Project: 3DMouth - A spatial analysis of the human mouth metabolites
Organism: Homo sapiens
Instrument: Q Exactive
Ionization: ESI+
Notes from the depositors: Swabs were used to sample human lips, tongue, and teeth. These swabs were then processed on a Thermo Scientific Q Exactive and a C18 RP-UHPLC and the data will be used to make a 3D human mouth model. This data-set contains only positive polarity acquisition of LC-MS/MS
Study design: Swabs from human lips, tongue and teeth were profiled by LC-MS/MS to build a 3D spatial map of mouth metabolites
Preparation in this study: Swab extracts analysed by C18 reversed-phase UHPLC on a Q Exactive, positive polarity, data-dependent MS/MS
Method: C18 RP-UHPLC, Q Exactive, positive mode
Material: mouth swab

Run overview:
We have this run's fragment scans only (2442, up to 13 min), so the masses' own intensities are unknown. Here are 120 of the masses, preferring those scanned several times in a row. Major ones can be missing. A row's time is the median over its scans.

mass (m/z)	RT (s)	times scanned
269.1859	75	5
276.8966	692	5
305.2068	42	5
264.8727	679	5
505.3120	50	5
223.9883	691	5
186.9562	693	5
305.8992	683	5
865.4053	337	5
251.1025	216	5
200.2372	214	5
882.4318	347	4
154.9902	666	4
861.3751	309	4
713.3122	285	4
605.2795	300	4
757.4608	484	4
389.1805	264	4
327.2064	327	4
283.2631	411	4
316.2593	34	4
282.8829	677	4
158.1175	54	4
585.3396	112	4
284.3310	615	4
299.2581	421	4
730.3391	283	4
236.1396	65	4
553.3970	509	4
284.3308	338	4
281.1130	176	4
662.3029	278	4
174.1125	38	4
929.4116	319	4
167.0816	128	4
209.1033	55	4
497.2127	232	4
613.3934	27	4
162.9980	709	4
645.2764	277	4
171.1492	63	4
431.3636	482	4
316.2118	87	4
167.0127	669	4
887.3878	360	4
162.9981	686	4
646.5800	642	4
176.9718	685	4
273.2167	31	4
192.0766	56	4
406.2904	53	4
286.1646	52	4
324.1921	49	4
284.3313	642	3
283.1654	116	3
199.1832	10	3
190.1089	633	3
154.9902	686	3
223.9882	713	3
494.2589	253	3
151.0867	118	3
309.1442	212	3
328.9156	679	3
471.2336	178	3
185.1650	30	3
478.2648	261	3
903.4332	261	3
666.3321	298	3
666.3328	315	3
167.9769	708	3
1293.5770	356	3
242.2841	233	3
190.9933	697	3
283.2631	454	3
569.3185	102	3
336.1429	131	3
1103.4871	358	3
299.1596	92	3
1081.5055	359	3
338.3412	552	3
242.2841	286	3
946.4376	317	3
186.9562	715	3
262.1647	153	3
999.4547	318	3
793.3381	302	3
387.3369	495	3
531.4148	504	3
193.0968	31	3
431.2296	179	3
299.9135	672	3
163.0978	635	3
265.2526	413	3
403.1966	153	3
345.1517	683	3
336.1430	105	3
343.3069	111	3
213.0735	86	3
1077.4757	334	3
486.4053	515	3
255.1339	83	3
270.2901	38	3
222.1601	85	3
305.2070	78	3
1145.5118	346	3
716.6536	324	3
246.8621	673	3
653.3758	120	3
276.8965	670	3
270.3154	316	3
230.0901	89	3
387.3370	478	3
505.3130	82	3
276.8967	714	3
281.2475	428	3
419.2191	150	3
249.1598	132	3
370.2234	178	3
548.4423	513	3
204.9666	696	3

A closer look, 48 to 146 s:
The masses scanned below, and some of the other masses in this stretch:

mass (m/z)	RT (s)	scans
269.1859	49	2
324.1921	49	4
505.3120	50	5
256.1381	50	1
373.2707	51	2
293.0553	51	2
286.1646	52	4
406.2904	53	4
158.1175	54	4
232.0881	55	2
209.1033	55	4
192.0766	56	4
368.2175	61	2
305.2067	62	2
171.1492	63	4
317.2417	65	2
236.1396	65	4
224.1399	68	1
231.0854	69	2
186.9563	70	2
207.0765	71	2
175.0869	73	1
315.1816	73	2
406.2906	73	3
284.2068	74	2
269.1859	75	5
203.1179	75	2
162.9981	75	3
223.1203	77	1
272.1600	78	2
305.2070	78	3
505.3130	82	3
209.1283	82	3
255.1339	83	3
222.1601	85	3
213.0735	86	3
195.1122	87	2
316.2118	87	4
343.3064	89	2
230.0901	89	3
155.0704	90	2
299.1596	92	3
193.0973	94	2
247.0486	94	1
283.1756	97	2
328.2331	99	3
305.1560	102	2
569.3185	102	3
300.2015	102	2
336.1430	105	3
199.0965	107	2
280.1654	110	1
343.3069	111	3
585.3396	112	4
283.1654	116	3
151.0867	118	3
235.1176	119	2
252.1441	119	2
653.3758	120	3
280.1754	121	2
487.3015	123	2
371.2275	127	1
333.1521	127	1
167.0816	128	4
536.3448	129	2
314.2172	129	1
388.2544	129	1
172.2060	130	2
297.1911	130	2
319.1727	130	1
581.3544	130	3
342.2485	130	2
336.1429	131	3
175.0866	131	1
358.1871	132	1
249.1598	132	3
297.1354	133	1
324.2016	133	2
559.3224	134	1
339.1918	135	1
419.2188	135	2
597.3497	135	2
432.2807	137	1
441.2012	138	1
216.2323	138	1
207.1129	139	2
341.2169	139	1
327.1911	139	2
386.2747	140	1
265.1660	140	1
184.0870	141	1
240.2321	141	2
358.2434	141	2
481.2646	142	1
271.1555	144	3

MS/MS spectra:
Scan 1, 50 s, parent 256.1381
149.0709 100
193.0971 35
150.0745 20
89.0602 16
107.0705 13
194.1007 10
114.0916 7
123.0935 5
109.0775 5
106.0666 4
Best ion formula, uncertain: C12H19N2O4+. The selected precursor is its M+1 isotope peak.

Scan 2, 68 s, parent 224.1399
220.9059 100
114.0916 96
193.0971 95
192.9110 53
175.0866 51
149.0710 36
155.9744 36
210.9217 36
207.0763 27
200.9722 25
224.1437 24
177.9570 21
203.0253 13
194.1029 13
C11H18N3O2+; most likely C11H17N3O2 as [M+H]+. No structure assigned. Much of the strong signal is not assigned to this ion.

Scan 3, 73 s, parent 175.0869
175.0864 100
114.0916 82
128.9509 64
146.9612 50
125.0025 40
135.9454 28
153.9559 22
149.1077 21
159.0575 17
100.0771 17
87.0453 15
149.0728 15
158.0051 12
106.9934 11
Best ion formula, uncertain: C10H11N2O+. Possibly formed in the source. Much of the strong signal is not assigned to this ion.

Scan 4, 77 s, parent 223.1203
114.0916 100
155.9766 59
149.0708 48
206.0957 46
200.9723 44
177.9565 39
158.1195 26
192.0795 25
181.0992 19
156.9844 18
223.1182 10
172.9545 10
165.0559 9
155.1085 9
Best ion formula, uncertain: C10H15N4O2+. Much of the strong signal is not assigned to this ion.

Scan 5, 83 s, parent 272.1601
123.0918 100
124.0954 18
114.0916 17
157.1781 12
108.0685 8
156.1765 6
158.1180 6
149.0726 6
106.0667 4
Best ion formula, uncertain: C15H19N4O+. The selected precursor is its M+1 isotope peak.

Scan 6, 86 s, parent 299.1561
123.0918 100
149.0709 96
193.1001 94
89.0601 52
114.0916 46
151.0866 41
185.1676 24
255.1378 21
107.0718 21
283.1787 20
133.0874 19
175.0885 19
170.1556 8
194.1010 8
By mass alone: 123.0918 C7H11N2+, 89.0601 C4H9O2+.

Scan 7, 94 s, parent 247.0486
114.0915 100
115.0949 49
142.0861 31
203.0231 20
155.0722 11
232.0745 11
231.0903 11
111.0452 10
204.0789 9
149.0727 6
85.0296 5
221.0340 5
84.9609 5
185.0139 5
By mass alone: 111.0452 C6H7O2+, 85.0296 C4H5O2+.

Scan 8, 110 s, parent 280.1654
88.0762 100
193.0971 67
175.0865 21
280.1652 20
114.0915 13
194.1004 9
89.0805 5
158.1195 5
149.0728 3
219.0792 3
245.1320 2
Best ion formula, uncertain: C14H22N3O3+.
Assigned peaks: 280.1652 = precursor | 193.0971 = C10H13N2O2+ (loss of C4H9NO) | 175.0865 = C10H11N2O+ | 114.0915 = C6H12NO+ | 88.0762 = C4H10NO+

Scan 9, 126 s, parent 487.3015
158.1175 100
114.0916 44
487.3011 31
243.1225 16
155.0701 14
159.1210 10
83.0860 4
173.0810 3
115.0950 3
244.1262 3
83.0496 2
Candidate ion formulas, none certain: C24H43N2O8+ 0.28.

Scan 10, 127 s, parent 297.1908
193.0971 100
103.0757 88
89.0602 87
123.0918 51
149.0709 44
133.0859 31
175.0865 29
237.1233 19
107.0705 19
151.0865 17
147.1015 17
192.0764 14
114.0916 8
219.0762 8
Composition C13H29O7+; not identified further. Much of the strong signal is not assigned to this ion.

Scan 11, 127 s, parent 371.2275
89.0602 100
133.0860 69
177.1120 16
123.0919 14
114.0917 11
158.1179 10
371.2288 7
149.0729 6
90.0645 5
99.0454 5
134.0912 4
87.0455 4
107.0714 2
Tentatively Octaethylene glycol, OCCOCCOCCOCCOCCOCCOCCOCCO or a related isomer (C16H34O9, [M+H]+). This ion alone may not settle the call.
Assigned peaks: 371.2288 = precursor | 177.1120 = C8H17O4+ | 133.0860 = C6H13O3+ | 89.0602 = C4H9O2+

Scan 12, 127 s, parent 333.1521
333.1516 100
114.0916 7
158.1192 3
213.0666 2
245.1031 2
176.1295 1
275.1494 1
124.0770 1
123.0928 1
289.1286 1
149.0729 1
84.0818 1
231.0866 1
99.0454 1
Best ion formula, uncertain: C13H26NaO8+.

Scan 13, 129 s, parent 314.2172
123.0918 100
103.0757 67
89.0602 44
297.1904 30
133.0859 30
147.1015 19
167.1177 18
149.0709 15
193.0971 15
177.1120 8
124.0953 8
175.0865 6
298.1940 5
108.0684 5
C13H32NO7+; most likely C13H28O7 as [M+NH4]+. No structure assigned.
Assigned peaks: 297.1904 = C13H29O7+ (loss of NH3) | 147.1015 = C7H15O3+ | 133.0859 = C6H13O3+ | 103.0757 = C5H11O2+ | 89.0602 = C4H9O2+
Structure candidates for C13H28O7 [M+NH4]+, most likely first: hexaethylene glycol monomethyl ether, COCCOCCOCCOCCOCCOCCO: 50% | not listed: 50%

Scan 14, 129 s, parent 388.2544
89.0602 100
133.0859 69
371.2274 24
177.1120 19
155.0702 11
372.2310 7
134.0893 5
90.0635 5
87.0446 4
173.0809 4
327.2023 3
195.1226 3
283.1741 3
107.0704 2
Appears at about the same time as scan 11, and together they fit one molecule, C16H34O9, as [M+H]+ there and [M+NH4]+ here. [M+NH4]+ of C16H34O9, probably Octaethylene glycol, OCCOCCOCCOCCOCCOCCOCCOCCO.
Assigned peaks: 371.2274 = C16H35O9+ (loss of NH3) | 177.1120 = C8H17O4+ | 173.0809 = C8H13O4+ | 133.0859 = C6H13O3+ | 89.0602 = C4H9O2+ | 87.0446 = C4H7O2+
Structure candidates for C16H34O9 [M+NH4]+, most likely first: Octaethylene glycol, OCCOCCOCCOCCOCCOCCOCCOCCO: 89% | not listed: 11%

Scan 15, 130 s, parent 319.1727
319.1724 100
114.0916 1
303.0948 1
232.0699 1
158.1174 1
Appears at about the same time as scan 13, and together they fit one molecule, C13H28O7, as [M+NH4]+ there and [M+Na]+ here. So this ion is probably C13H28NaO7+.

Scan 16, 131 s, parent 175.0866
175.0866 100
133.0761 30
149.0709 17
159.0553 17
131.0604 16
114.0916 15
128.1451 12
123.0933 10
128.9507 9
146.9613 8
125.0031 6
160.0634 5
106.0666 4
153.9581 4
C10H11N2O+; most likely C10H10N2O as [M+H]+. No structure assigned.
Assigned peaks: 175.0866 = precursor | 160.0634 = C9H8N2O+• | 159.0553 = C9H7N2O+ (loss of CH4) | 149.0709 = C8H9N2O+ (loss of C2H2) | 133.0761 = C8H9N2+ (loss of C2H2O) | 131.0604 = C8H7N2+ (loss of C2H4O)

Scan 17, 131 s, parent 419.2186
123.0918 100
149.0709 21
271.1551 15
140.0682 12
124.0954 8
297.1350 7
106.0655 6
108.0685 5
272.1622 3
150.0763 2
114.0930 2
Tentatively Cc1ccc(NC(=O)NC(C)c2ccccn2)cc1NC(=O)NC(C)c1ccccn1 or a related isomer (C23H26N6O2, [M+H]+).
Assigned peaks: 297.1350 = C16H17N4O2+ | 271.1551 = C15H19N4O+ | 149.0709 = C8H9N2O+ | 123.0918 = C7H11N2+ | 106.0655 = C7H8N+

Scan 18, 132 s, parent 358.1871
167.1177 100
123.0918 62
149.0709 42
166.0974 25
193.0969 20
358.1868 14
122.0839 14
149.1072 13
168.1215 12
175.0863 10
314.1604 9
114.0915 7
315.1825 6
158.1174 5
C18H24N5O3+; most likely C18H23N5O3 as [M+H]+. No structure assigned.
Assigned peaks: 358.1868 = precursor | 315.1825 = C17H23N4O2+ (loss of HNCO) | 314.1604 = C16H20N5O2+ (loss of C2H4O) | 193.0969 = C10H13N2O2+ | 175.0863 = C10H11N2O+ | 167.1177 = C9H15N2O+ | 166.0974 = C8H12N3O+ | 158.1174 = C8H16NO2+ | 149.1072 = C9H13N2+ | 149.0709 = C8H9N2O+ | 123.0918 = C7H11N2+ | 122.0839 = C7H10N2+• | 114.0915 = C6H12NO+

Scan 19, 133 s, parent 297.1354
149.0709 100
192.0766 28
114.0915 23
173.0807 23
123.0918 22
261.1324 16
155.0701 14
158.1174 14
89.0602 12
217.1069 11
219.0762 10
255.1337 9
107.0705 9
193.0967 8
Best ion formula, uncertain: C16H17N4O2+. This ion alone may not settle the call.
Assigned peaks: 193.0967 = C10H13N2O2+ | 192.0766 = C9H10N3O2+ | 149.0709 = C8H9N2O+ | 123.0918 = C7H11N2+ | 114.0915 = C6H12NO+

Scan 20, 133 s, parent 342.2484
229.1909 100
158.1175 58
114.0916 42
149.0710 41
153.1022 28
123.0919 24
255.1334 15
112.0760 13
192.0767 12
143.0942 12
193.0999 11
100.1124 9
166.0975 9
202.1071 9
Best ion formula, uncertain: C15H36NO7+. This scan alone may not settle the call. Much of the strong signal is not assigned to this ion.

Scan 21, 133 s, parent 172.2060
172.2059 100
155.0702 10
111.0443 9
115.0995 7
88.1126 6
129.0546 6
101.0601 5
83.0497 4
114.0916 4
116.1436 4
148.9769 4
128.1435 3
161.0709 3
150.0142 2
C11H26N+; most likely C11H25N as [M+H]+. No structure assigned.

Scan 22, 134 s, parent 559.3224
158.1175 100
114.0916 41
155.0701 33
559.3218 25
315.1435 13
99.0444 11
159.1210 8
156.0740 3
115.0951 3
Candidate ion formulas, none certain: C27H47N2O10+ 0.22.

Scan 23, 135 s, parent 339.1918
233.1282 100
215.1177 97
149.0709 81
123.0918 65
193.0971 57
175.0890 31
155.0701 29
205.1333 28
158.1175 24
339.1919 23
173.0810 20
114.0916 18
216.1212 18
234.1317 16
C17H27N2O5+; most likely C17H26N2O5 as [M+H]+. No structure assigned.
Assigned peaks: 339.1919 = precursor | 233.1282 = C13H17N2O2+ | 205.1333 = C12H17N2O+ | 193.0971 = C10H13N2O2+ | 173.0810 = C8H13O4+ | 158.1175 = C8H16NO2+ | 149.0709 = C8H9N2O+ | 123.0918 = C7H11N2+ | 114.0916 = C6H12NO+

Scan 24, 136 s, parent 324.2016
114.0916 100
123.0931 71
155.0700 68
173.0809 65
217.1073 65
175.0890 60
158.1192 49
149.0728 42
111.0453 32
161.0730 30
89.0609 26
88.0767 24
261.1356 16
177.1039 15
Composition C14H30NO7+; not identified further.

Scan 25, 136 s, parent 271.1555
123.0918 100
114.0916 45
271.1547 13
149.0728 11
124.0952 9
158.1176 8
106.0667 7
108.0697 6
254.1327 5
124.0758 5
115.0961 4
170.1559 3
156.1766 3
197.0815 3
C15H19N4O+; most likely C15H18N4O as [M+H]+. No structure assigned. Class: Benzene and substituted derivatives.
Assigned peaks: 271.1547 = precursor | 124.0758 = C7H10NO+ | 123.0918 = C7H11N2+ | 114.0916 = C6H12NO+
Structure candidates for C15H18N4O [M+H]+, most likely first: 1,3-bis(3-amino-4-methylphenyl)urea, Cc1ccc(NC(=O)Nc2ccc(C)c(N)c2)cc1N: 16% | 1,3-bis(5-amino-2-methylphenyl)urea, Cc1ccc(N)cc1NC(=O)Nc1cc(N)ccc1C: 14% | not listed: 70%

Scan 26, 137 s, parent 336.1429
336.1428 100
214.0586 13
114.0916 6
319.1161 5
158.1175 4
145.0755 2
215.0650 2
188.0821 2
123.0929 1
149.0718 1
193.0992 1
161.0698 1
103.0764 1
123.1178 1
C16H19N5NaO2+; most likely C16H19N5O2 as [M+Na]+. No structure assigned.
Assigned peaks: 336.1428 = precursor | 319.1161 = C16H16N4NaO2+ (loss of NH3) | 214.0586 = C9H9N3NaO2+ | 188.0821 = C10H10N3O+ | 158.1175 = C8H16NO2+ | 149.0718 = C8H9N2O+ | 145.0755 = C9H9N2+ | 123.1178 = C9H15+ | 123.0929 = C7H11N2+ | 114.0916 = C6H12NO+ | 103.0764 = C5H11O2+

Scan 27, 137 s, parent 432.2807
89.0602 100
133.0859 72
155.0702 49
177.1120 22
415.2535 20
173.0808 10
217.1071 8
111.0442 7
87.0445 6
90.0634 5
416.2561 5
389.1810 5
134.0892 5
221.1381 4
[M+NH4]+ of C18H38O10, probably Nonaethylene glycol, OCCOCCOCCOCCOCCOCCOCCOCCOCCO. Class: Organooxygen compounds.
Assigned peaks: 415.2535 = C18H39O10+ (loss of NH3) | 221.1381 = C10H21O5+ | 217.1071 = C10H17O5+ | 177.1120 = C8H17O4+ | 173.0808 = C8H13O4+ | 133.0859 = C6H13O3+ | 111.0442 = C6H7O2+ | 89.0602 = C4H9O2+ | 87.0445 = C4H7O2+
Structure candidates for C18H38O10 [M+NH4]+, most likely first: Nonaethylene glycol, OCCOCCOCCOCCOCCOCCOCCOCCOCCO: 84% | not listed: 16%

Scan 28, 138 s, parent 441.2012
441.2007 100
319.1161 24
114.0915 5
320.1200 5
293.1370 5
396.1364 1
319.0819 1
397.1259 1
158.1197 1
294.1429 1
Elutes with scan 17, and the two masses fit one molecule, C23H26N6O2, as [M+H]+ there and [M+Na]+ here. Tentatively Cc1ccc(NC(=O)NC(C)c2ccccn2)cc1NC(=O)NC(C)c1ccccn1 or a related isomer (C23H26N6O2, [M+Na]+). Class: Benzene and substituted derivatives. This ion alone may not settle the call.
Assigned peaks: 441.2007 = precursor | 319.1161 = C16H16N4NaO2+ | 293.1370 = C15H18N4NaO+ | 114.0915 = C6H12NO+

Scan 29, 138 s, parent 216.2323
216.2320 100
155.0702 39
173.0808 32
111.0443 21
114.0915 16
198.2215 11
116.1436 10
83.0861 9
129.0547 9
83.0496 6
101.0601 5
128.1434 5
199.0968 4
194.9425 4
Losses from the precursor: H2O to 198.2215. By mass alone: 128.1434 C8H18N+, 116.1436 C7H18N+.

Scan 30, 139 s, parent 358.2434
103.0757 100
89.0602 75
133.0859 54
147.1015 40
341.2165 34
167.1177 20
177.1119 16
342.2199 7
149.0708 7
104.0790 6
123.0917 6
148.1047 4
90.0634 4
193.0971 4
[M+NH4]+ of C15H32O8, probably COCCOCCOCCOCCOCCOCCOCCO. Class: Organooxygen compounds.
Assigned peaks: 341.2165 = C15H33O8+ (loss of NH3) | 177.1119 = C8H17O4+ | 147.1015 = C7H15O3+ | 133.0859 = C6H13O3+ | 103.0757 = C5H11O2+ | 89.0602 = C4H9O2+
Structure candidates for C15H32O8 [M+NH4]+, most likely first: COCCOCCOCCOCCOCCOCCOCCO: 76% | not listed: 24%

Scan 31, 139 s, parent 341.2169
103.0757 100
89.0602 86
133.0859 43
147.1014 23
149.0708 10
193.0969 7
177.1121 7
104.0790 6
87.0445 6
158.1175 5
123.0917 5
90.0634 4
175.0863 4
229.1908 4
Appears at about the same time as scan 30, and together they fit one molecule, C15H32O8, as [M+NH4]+ there and [M+H]+ here. Tentatively COCCOCCOCCOCCOCCOCCOCCO or a related isomer (C15H32O8, [M+H]+). Class: Organooxygen compounds.
Assigned peaks: 177.1121 = C8H17O4+ | 147.1014 = C7H15O3+ | 133.0859 = C6H13O3+ | 103.0757 = C5H11O2+ | 89.0602 = C4H9O2+ | 87.0445 = C4H7O2+
Structure candidates for C15H32O8 [M+H]+, most likely first: COCCOCCOCCOCCOCCOCCOCCO: 40% | not listed: 60%

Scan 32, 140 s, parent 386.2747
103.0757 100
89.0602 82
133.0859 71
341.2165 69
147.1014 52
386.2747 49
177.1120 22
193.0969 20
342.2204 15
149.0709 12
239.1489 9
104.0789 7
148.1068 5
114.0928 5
Best ion formula, uncertain: C17H40NO8+.
Assigned peaks: 386.2747 = precursor | 341.2165 = C15H33O8+ (loss of C2H7N) | 239.1489 = C10H23O6+ | 177.1120 = C8H17O4+ | 147.1014 = C7H15O3+ | 133.0859 = C6H13O3+ | 103.0757 = C5H11O2+ | 89.0602 = C4H9O2+

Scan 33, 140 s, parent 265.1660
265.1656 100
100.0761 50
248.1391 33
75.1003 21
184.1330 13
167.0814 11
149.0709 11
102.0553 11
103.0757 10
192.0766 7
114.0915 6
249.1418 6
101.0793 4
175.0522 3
C13H21N4O2+; most likely C13H20N4O2 as [M+H]+. No structure assigned.
Assigned peaks: 265.1656 = precursor | 248.1391 = C13H18N3O2+ (loss of NH3) | 192.0766 = C9H10N3O2+ (loss of C4H11N) | 184.1330 = C10H18NO2+ (loss of C3H3N3) | 167.0814 = C8H11N2O2+ (loss of C5H10N2) | 149.0709 = C8H9N2O+ | 114.0915 = C6H12NO+ | 103.0757 = C5H11O2+ | 102.0553 = C4H8NO2+ | 100.0761 = C5H10NO+

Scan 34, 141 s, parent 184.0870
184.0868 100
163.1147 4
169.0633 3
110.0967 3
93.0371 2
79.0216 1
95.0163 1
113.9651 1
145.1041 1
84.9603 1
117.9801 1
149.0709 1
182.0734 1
Likely inorganic or metal-containing ion. This scan alone may not settle the call.

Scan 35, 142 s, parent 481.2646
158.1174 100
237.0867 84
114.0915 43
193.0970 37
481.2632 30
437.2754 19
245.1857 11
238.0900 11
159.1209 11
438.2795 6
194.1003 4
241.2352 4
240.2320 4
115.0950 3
Best ion formula, uncertain: C20H42NaO11+. This ion alone may not settle the call.

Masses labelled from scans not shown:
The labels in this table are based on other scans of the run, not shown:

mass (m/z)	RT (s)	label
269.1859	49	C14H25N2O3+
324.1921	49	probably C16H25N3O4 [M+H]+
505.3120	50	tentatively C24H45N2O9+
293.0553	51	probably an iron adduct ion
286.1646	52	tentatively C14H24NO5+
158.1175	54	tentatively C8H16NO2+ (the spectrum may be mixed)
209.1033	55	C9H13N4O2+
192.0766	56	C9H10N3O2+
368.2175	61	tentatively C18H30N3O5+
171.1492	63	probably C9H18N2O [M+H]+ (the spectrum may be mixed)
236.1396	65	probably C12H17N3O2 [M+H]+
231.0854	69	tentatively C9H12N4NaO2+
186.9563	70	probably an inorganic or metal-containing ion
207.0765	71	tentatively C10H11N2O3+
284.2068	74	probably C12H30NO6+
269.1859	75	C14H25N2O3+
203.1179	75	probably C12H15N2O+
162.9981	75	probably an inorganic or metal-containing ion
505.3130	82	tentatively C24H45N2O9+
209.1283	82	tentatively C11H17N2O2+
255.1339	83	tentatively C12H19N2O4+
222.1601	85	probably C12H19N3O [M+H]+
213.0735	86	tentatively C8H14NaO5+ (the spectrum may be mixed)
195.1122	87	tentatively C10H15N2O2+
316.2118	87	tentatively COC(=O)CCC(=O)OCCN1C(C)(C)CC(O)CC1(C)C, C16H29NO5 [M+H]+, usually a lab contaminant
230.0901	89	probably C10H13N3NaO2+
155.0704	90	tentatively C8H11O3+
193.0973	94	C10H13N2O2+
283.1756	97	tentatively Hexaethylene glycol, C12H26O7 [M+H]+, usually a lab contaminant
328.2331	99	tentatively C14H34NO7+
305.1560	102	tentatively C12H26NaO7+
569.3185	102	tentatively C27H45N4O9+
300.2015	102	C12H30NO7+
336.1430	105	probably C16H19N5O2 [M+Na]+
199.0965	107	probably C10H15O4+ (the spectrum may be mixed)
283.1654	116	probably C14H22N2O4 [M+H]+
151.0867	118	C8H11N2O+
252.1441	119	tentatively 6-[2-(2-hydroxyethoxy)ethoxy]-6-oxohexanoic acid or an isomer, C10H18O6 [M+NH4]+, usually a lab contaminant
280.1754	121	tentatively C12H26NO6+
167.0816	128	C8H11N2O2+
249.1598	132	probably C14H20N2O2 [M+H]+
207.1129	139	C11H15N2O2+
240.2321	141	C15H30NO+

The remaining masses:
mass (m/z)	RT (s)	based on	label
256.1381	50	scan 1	perhaps an isotope peak of C12H19N2O4+
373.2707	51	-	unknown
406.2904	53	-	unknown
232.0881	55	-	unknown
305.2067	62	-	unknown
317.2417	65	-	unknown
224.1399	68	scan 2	probably C11H17N3O2 [M+H]+ (the spectrum may be mixed)
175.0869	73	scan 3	tentatively C10H11N2O+ (the spectrum may be mixed)
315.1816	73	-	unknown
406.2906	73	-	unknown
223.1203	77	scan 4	tentatively C10H15N4O2+ (the spectrum may be mixed)
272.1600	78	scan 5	perhaps an isotope peak of C15H19N4O+
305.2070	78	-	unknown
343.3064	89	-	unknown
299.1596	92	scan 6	unknown
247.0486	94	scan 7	unknown
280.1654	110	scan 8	tentatively C14H22N3O3+
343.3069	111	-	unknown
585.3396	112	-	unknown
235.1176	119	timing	probably [M+H]+ of the molecule that gives 252.1441 (C10H18O6), usually a lab contaminant
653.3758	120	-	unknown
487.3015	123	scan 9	unknown
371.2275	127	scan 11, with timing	probably [M+H]+ of the molecule that gives 388.2544 (likely Octaethylene glycol), usually a lab contaminant
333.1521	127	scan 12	tentatively C13H26NaO8+
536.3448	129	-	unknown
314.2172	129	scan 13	probably C13H28O7 [M+NH4]+, in a PEG-type series, so probably a contaminant
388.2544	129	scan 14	likely Octaethylene glycol, C16H34O9 [M+NH4]+, usually a lab contaminant
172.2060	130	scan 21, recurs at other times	probably C11H25N [M+H]+ (perhaps background, or a peak's tail)
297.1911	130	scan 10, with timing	probably [M+H]+ of the molecule that gives 314.2172 (C13H28O7), in a PEG-type series, so probably a contaminant
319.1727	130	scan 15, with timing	probably [M+Na]+ of the molecule that gives 314.2172 (C13H28O7), in a PEG-type series, so probably a contaminant
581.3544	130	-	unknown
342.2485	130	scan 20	tentatively C15H36NO7+ (the spectrum may be mixed), in a PEG-type series, so probably a contaminant
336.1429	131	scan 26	probably C16H19N5O2 [M+Na]+
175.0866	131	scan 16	probably C10H10N2O [M+H]+
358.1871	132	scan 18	probably C18H23N5O3 [M+H]+
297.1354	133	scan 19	tentatively C16H17N4O2+
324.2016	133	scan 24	probably C14H30NO7+
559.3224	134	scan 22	unknown
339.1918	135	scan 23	probably C17H26N2O5 [M+H]+
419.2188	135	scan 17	tentatively Cc1ccc(NC(=O)NC(C)c2ccccn2)cc1NC(=O)NC(C)c1ccccn1 or an isomer, C23H26N6O2 [M+H]+
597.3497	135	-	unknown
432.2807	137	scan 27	likely Nonaethylene glycol, C18H38O10 [M+NH4]+, usually a lab contaminant
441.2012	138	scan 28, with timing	probably [M+Na]+ of the molecule that gives 419.2188 (C23H26N6O2)
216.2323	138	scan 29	unknown
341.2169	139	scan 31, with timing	probably [M+H]+ of the molecule that gives 358.2434 (likely COCCOCCOCCOCCOCCOCCOCCO), usually a lab contaminant
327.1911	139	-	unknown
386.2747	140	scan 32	tentatively C17H40NO8+, in a PEG-type series, so probably a contaminant
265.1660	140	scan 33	probably C13H20N4O2 [M+H]+
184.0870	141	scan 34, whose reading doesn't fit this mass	unknown
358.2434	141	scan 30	likely COCCOCCOCCOCCOCCOCCOCCO, C15H32O8 [M+NH4]+, usually a lab contaminant
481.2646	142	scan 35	tentatively C20H42NaO11+
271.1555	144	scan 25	probably C15H18N4O [M+H]+

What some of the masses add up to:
- At 119 s, 2 masses probably come from one molecule, tentatively 6-[2-(2-hydroxyethoxy)ethoxy]-6-oxohexanoic acid or an isomer (C10H18O6), usually a lab contaminant: 252.1441 [M+NH4]+ and 235.1176 [M+H]+.
- At 129 s, 3 masses probably come from one molecule, C13H28O7, in a PEG-type series, so probably a contaminant: 314.2172 [M+NH4]+, 297.1911 [M+H]+ and 319.1727 [M+Na]+.
- At 129 s, 2 masses probably come from one molecule, likely Octaethylene glycol (C16H34O9), usually a lab contaminant: 388.2544 [M+NH4]+ and 371.2275 [M+H]+.
- At 135 s, 2 masses probably come from one molecule, tentatively Cc1ccc(NC(=O)NC(C)c2ccccn2)cc1NC(=O)NC(C)c1ccccn1 or an isomer (C23H26N6O2): 419.2188 [M+H]+ and 441.2012 [M+Na]+.
- At 141 s, 2 masses probably come from one molecule, likely COCCOCCOCCOCCOCCOCCOCCO (C15H32O8), usually a lab contaminant: 358.2434 [M+NH4]+ and 341.2169 [M+H]+.